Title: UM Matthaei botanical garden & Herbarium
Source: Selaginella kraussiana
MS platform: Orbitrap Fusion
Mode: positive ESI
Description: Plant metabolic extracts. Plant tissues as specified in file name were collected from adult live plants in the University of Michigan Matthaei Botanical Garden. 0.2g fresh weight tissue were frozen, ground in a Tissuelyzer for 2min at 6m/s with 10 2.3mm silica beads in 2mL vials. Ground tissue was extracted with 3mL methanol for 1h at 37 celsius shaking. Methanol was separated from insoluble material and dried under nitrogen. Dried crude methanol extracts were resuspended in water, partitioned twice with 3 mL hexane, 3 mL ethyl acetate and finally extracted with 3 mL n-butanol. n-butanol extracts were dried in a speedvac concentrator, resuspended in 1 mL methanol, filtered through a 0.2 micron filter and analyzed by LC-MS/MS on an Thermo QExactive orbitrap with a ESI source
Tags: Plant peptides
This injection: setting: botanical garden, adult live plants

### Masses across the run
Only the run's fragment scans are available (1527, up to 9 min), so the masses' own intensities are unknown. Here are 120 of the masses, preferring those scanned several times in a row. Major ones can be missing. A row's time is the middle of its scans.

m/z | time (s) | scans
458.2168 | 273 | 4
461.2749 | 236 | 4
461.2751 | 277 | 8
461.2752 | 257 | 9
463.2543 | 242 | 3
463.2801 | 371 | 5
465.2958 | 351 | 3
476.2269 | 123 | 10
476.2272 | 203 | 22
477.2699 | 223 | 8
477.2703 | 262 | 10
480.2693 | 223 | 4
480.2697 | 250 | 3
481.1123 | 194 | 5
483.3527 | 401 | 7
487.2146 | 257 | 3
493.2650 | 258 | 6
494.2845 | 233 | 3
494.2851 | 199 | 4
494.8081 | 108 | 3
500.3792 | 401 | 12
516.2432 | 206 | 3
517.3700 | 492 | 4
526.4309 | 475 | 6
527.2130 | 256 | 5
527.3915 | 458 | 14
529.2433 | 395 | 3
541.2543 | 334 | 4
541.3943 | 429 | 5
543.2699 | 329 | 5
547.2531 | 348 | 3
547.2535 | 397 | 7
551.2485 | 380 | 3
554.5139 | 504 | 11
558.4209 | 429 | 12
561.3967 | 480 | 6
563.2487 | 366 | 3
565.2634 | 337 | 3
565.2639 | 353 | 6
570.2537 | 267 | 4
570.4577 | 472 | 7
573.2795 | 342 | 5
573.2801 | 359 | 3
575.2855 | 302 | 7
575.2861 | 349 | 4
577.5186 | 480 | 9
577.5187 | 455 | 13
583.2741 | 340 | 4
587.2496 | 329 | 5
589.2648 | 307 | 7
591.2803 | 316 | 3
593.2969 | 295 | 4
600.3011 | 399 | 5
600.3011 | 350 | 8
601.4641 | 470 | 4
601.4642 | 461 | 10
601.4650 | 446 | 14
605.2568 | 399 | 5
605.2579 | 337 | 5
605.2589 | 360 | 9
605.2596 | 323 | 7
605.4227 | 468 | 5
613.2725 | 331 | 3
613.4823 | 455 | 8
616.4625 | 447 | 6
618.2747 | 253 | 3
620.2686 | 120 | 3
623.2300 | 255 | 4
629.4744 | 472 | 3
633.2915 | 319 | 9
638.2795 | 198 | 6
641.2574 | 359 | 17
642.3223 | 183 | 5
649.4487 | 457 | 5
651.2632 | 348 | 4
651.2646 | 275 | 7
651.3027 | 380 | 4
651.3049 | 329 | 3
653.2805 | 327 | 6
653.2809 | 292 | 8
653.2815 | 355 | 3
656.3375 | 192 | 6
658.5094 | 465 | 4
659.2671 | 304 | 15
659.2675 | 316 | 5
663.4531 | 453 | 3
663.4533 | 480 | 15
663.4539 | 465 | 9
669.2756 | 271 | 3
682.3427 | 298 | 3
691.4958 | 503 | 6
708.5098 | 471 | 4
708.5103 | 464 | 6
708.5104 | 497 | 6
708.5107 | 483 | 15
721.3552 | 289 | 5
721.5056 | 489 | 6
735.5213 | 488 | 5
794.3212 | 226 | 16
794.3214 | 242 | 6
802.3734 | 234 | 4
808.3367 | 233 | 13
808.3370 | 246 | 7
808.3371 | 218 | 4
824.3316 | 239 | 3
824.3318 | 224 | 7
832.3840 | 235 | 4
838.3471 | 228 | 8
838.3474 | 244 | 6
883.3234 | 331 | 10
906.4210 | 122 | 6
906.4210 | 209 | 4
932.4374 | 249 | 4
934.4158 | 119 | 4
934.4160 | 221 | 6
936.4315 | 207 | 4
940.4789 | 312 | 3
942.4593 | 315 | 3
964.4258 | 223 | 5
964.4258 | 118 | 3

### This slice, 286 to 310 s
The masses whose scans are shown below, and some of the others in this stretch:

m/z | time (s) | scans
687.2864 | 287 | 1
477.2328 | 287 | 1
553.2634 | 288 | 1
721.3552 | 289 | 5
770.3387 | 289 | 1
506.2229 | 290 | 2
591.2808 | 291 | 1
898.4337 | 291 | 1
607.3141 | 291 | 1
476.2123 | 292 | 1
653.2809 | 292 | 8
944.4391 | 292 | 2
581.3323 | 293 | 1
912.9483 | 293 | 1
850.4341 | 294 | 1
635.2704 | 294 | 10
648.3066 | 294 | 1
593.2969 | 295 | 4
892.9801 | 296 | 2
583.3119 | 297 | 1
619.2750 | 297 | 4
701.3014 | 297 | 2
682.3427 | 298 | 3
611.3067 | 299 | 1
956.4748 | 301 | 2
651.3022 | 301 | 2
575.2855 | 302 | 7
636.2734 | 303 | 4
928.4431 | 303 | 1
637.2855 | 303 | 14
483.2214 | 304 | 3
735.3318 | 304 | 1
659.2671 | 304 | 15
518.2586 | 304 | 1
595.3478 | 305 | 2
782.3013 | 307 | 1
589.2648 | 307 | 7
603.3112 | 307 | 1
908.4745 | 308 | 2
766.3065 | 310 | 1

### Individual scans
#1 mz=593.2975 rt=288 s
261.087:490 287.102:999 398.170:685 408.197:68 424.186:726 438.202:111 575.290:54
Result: Ion formula probably C32H41N4O7+. Confidence 0.50.

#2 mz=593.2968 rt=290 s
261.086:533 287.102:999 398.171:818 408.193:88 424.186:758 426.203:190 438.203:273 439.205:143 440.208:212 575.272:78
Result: Ion formula probably C32H41N4O7+. Confidence 0.50.

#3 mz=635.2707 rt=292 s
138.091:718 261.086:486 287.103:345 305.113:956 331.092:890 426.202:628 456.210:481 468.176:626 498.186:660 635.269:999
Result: C33H39N4O9+; most likely C33H38N4O9 as [M+H]+. No structure assigned. Confidence 0.86. Class: Tetrapyrroles and derivatives. A better scan would help confirm this.

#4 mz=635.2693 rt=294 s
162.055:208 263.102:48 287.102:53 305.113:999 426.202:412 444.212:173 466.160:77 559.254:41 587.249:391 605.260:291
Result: Ion formula probably C33H39N4O9+. A better scan would help confirm this. Confidence 0.66.

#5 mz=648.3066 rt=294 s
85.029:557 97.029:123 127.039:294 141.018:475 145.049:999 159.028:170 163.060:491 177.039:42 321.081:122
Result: C26H50NO17+; most likely C26H46O17 as [M+NH4]+. No structure assigned. Confidence 0.72.

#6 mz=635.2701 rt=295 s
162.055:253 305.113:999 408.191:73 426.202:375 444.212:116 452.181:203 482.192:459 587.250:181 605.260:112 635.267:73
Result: Ion formula probably C33H39N4O9+. A better scan would help confirm this. Confidence 0.71.

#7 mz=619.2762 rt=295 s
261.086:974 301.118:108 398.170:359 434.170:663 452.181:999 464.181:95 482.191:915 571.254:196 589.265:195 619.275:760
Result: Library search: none. Formula candidates: C33H39N4O8+ 0.22. Losses from the precursor: CH2O to 589.265.

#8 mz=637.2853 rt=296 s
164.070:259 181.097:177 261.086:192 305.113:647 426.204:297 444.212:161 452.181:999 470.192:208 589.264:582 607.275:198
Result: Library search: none. Formula: undetermined. Losses from the precursor: CH2O to 607.275.

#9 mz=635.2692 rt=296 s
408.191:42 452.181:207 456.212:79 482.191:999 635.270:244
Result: Ion formula probably C33H39N4O9+. Confidence 0.66.

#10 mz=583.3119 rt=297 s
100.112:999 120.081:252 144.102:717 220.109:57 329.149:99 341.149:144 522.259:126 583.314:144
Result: Ion formula probably C31H43N4O7+. A better scan would help confirm this. Confidence 0.75.

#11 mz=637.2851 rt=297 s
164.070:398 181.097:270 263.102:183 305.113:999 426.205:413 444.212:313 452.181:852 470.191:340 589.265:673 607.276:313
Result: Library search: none. Formula: undetermined. Losses from the precursor: CH2O to 607.276.

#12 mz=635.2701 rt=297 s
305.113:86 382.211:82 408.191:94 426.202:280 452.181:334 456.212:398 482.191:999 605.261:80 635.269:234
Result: Ion formula probably C33H39N4O9+. Confidence 0.66.

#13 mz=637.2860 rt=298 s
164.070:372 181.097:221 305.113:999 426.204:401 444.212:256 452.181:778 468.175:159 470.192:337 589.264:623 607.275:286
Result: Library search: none. Formula candidates: C33H41N4O9+ 0.12. Losses from the precursor: CH2O to 607.275.

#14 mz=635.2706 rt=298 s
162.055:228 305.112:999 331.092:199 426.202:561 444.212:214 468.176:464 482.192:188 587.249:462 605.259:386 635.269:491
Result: Ion formula probably C33H39N4O9+. A better scan would help confirm this. Confidence 0.72.

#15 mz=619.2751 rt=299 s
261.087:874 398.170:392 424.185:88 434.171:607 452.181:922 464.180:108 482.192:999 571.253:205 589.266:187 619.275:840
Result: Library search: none. Formula candidates: C33H39N4O8+ 0.12. Losses from the precursor: CH2O to 589.266.

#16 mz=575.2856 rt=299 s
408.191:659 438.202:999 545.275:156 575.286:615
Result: Ion formula probably C32H39N4O6+. Confidence 0.63.

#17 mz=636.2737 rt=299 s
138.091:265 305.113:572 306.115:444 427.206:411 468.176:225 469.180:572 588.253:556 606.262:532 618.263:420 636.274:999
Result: Ion formula probably C33H39N4O9+. What was isolated is the M+1 isotope of that ion. Confidence 0.72.

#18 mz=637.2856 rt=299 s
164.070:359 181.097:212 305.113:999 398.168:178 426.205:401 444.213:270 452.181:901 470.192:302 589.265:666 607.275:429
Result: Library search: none. Formula: undetermined. Losses from the precursor: CH2O to 607.275.

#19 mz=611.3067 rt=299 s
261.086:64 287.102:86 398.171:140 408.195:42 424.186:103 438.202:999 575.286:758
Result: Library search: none. Formula candidates: C32H43N4O8+ 0.13. Losses from the precursor: 2 H2O to 575.286.

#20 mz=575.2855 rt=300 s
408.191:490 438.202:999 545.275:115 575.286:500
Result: Ion formula probably C32H39N4O6+. Confidence 0.63.

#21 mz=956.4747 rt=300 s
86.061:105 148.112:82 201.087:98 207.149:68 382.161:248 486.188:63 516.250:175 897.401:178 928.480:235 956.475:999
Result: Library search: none. Formula: undetermined. Losses from the precursor: CO to 928.480, C3H9N to 897.401. Low-mass fragments fit 148.112 C10H14N+, 86.061 C4H8NO+.

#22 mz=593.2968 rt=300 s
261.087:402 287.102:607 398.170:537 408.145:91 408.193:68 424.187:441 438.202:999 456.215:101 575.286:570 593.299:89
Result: Ion formula probably C32H41N4O7+. Confidence 0.50.

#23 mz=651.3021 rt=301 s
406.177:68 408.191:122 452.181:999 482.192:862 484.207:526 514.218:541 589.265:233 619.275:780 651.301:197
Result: C33H40N8NaO5+; most likely C33H40N8O5 as [M+Na]+. No structure assigned. Confidence 0.74.

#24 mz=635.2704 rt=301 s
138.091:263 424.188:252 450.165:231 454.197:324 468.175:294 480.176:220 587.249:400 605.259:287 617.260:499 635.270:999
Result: C33H39N4O9+; most likely C33H38N4O9 as [M+H]+. No structure assigned. A better scan would help confirm this. Confidence 0.86.

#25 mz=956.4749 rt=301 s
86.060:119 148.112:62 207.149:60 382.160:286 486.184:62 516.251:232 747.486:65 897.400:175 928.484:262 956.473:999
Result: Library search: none. Formula: undetermined. Losses from the precursor: CO to 928.484, C3H9N to 897.400. Low-mass fragments fit 148.112 C10H14N+, 86.060 C4H8NO+.

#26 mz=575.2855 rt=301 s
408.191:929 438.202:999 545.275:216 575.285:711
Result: Ion formula probably C32H39N4O6+. Confidence 0.63.

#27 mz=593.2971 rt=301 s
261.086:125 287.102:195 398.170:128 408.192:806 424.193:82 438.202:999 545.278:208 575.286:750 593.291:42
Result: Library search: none. Formula candidates: C32H41N4O7+ 0.23. Losses from the precursor: H2O to 575.286.

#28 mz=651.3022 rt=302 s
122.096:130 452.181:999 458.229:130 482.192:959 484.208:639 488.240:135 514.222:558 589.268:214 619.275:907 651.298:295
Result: C33H40N8NaO5+; most likely C33H40N8O5 as [M+Na]+. No structure assigned. Confidence 0.72.

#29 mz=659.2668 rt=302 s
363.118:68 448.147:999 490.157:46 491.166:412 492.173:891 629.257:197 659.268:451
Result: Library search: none. Formula candidates: C29H43N2O15+ 0.09. Losses from the precursor: CH2O to 629.257.

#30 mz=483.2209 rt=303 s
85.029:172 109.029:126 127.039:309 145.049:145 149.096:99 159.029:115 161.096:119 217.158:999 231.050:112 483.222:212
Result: Ion formula C24H35O10+; adduct and structure open. Confidence 0.99.

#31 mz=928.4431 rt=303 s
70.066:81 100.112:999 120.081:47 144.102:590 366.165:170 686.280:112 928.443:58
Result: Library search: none. Formula: undetermined. Low-mass fragments fit 100.112 C6H14N+, 70.066 C4H8N+.

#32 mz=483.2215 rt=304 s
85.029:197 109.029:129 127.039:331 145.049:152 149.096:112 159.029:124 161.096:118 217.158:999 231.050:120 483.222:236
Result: Ion formula C24H35O10+; adduct and structure open. Confidence 0.99.

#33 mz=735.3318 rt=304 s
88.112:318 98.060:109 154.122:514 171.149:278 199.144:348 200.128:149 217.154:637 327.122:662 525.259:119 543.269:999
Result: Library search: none. Formula: undetermined. Low-mass fragments fit 98.060 C5H8NO+, 88.112 C5H14N+.

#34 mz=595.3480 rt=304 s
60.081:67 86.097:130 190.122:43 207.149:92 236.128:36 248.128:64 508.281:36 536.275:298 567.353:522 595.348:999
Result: Ion formula probably C33H47N4O6+. Confidence 0.51.

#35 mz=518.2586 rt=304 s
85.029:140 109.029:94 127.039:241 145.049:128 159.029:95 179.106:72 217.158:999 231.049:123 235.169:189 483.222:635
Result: C24H40NO11+; most likely C24H36O11 as [M+NH4]+. No structure assigned. Confidence 0.99.

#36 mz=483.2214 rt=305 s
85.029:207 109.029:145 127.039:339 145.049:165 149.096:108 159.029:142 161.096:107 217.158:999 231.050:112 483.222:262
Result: Comes out with scan 35, and the two masses fit one molecule, C24H36O11, as [M+NH4]+ there and [M+H-H2O]+ here. So this ion is probably C24H35O10+.

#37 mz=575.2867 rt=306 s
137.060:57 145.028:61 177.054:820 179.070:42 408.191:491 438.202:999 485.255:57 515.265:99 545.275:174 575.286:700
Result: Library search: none. Formula candidates: C32H39N4O6+ 0.15. Losses from the precursor: CH2O to 545.275.

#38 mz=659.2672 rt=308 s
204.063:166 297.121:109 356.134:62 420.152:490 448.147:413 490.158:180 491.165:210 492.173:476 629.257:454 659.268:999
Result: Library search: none. Formula candidates: C29H43N2O15+ 0.11. Losses from the precursor: CH2O to 629.257.

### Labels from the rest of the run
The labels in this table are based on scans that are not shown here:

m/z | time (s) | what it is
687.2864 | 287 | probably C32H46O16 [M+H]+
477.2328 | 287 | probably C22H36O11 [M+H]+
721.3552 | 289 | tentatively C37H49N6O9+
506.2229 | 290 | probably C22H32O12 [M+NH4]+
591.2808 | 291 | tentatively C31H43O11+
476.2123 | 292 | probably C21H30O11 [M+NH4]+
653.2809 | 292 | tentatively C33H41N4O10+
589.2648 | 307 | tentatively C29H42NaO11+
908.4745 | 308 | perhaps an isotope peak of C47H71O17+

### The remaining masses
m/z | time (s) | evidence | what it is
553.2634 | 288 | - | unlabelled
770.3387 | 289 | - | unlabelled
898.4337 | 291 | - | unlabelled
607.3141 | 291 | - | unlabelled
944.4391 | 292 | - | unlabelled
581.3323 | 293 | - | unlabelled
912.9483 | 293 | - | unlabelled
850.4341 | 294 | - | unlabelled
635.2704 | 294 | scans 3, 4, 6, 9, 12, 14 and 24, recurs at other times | probably C33H38N4O9 [M+H]+ (perhaps background, or a peak's tail)
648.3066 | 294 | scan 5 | probably C26H46O17 [M+NH4]+
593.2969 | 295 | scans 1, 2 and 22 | tentatively C32H41N4O7+
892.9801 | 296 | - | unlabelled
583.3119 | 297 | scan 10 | tentatively C31H43N4O7+
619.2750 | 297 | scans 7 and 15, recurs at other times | unlabelled (perhaps background, or a peak's tail)
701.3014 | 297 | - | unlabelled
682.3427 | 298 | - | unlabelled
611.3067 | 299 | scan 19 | unlabelled
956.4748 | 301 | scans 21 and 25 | unlabelled
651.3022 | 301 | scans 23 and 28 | probably C33H40N8O5 [M+Na]+
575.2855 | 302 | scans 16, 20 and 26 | tentatively C32H39N4O6+
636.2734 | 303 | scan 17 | perhaps an isotope peak of C33H39N4O9+
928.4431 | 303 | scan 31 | unlabelled
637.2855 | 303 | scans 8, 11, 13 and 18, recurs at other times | unlabelled (perhaps background, or a peak's tail)
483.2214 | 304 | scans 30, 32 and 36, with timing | probably [M+H-H2O]+ of the molecule that gives 518.2586 (C24H36O11)
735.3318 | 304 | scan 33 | unlabelled
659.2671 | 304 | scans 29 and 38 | unlabelled
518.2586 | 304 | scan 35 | probably C24H36O11 [M+NH4]+
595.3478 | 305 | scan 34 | tentatively C33H47N4O6+
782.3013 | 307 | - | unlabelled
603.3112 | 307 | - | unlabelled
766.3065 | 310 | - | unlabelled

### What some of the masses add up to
- At 304 s, 2 masses probably come from one molecule, C24H36O11: 518.2586 [M+NH4]+ and 483.2214 [M+H-H2O]+.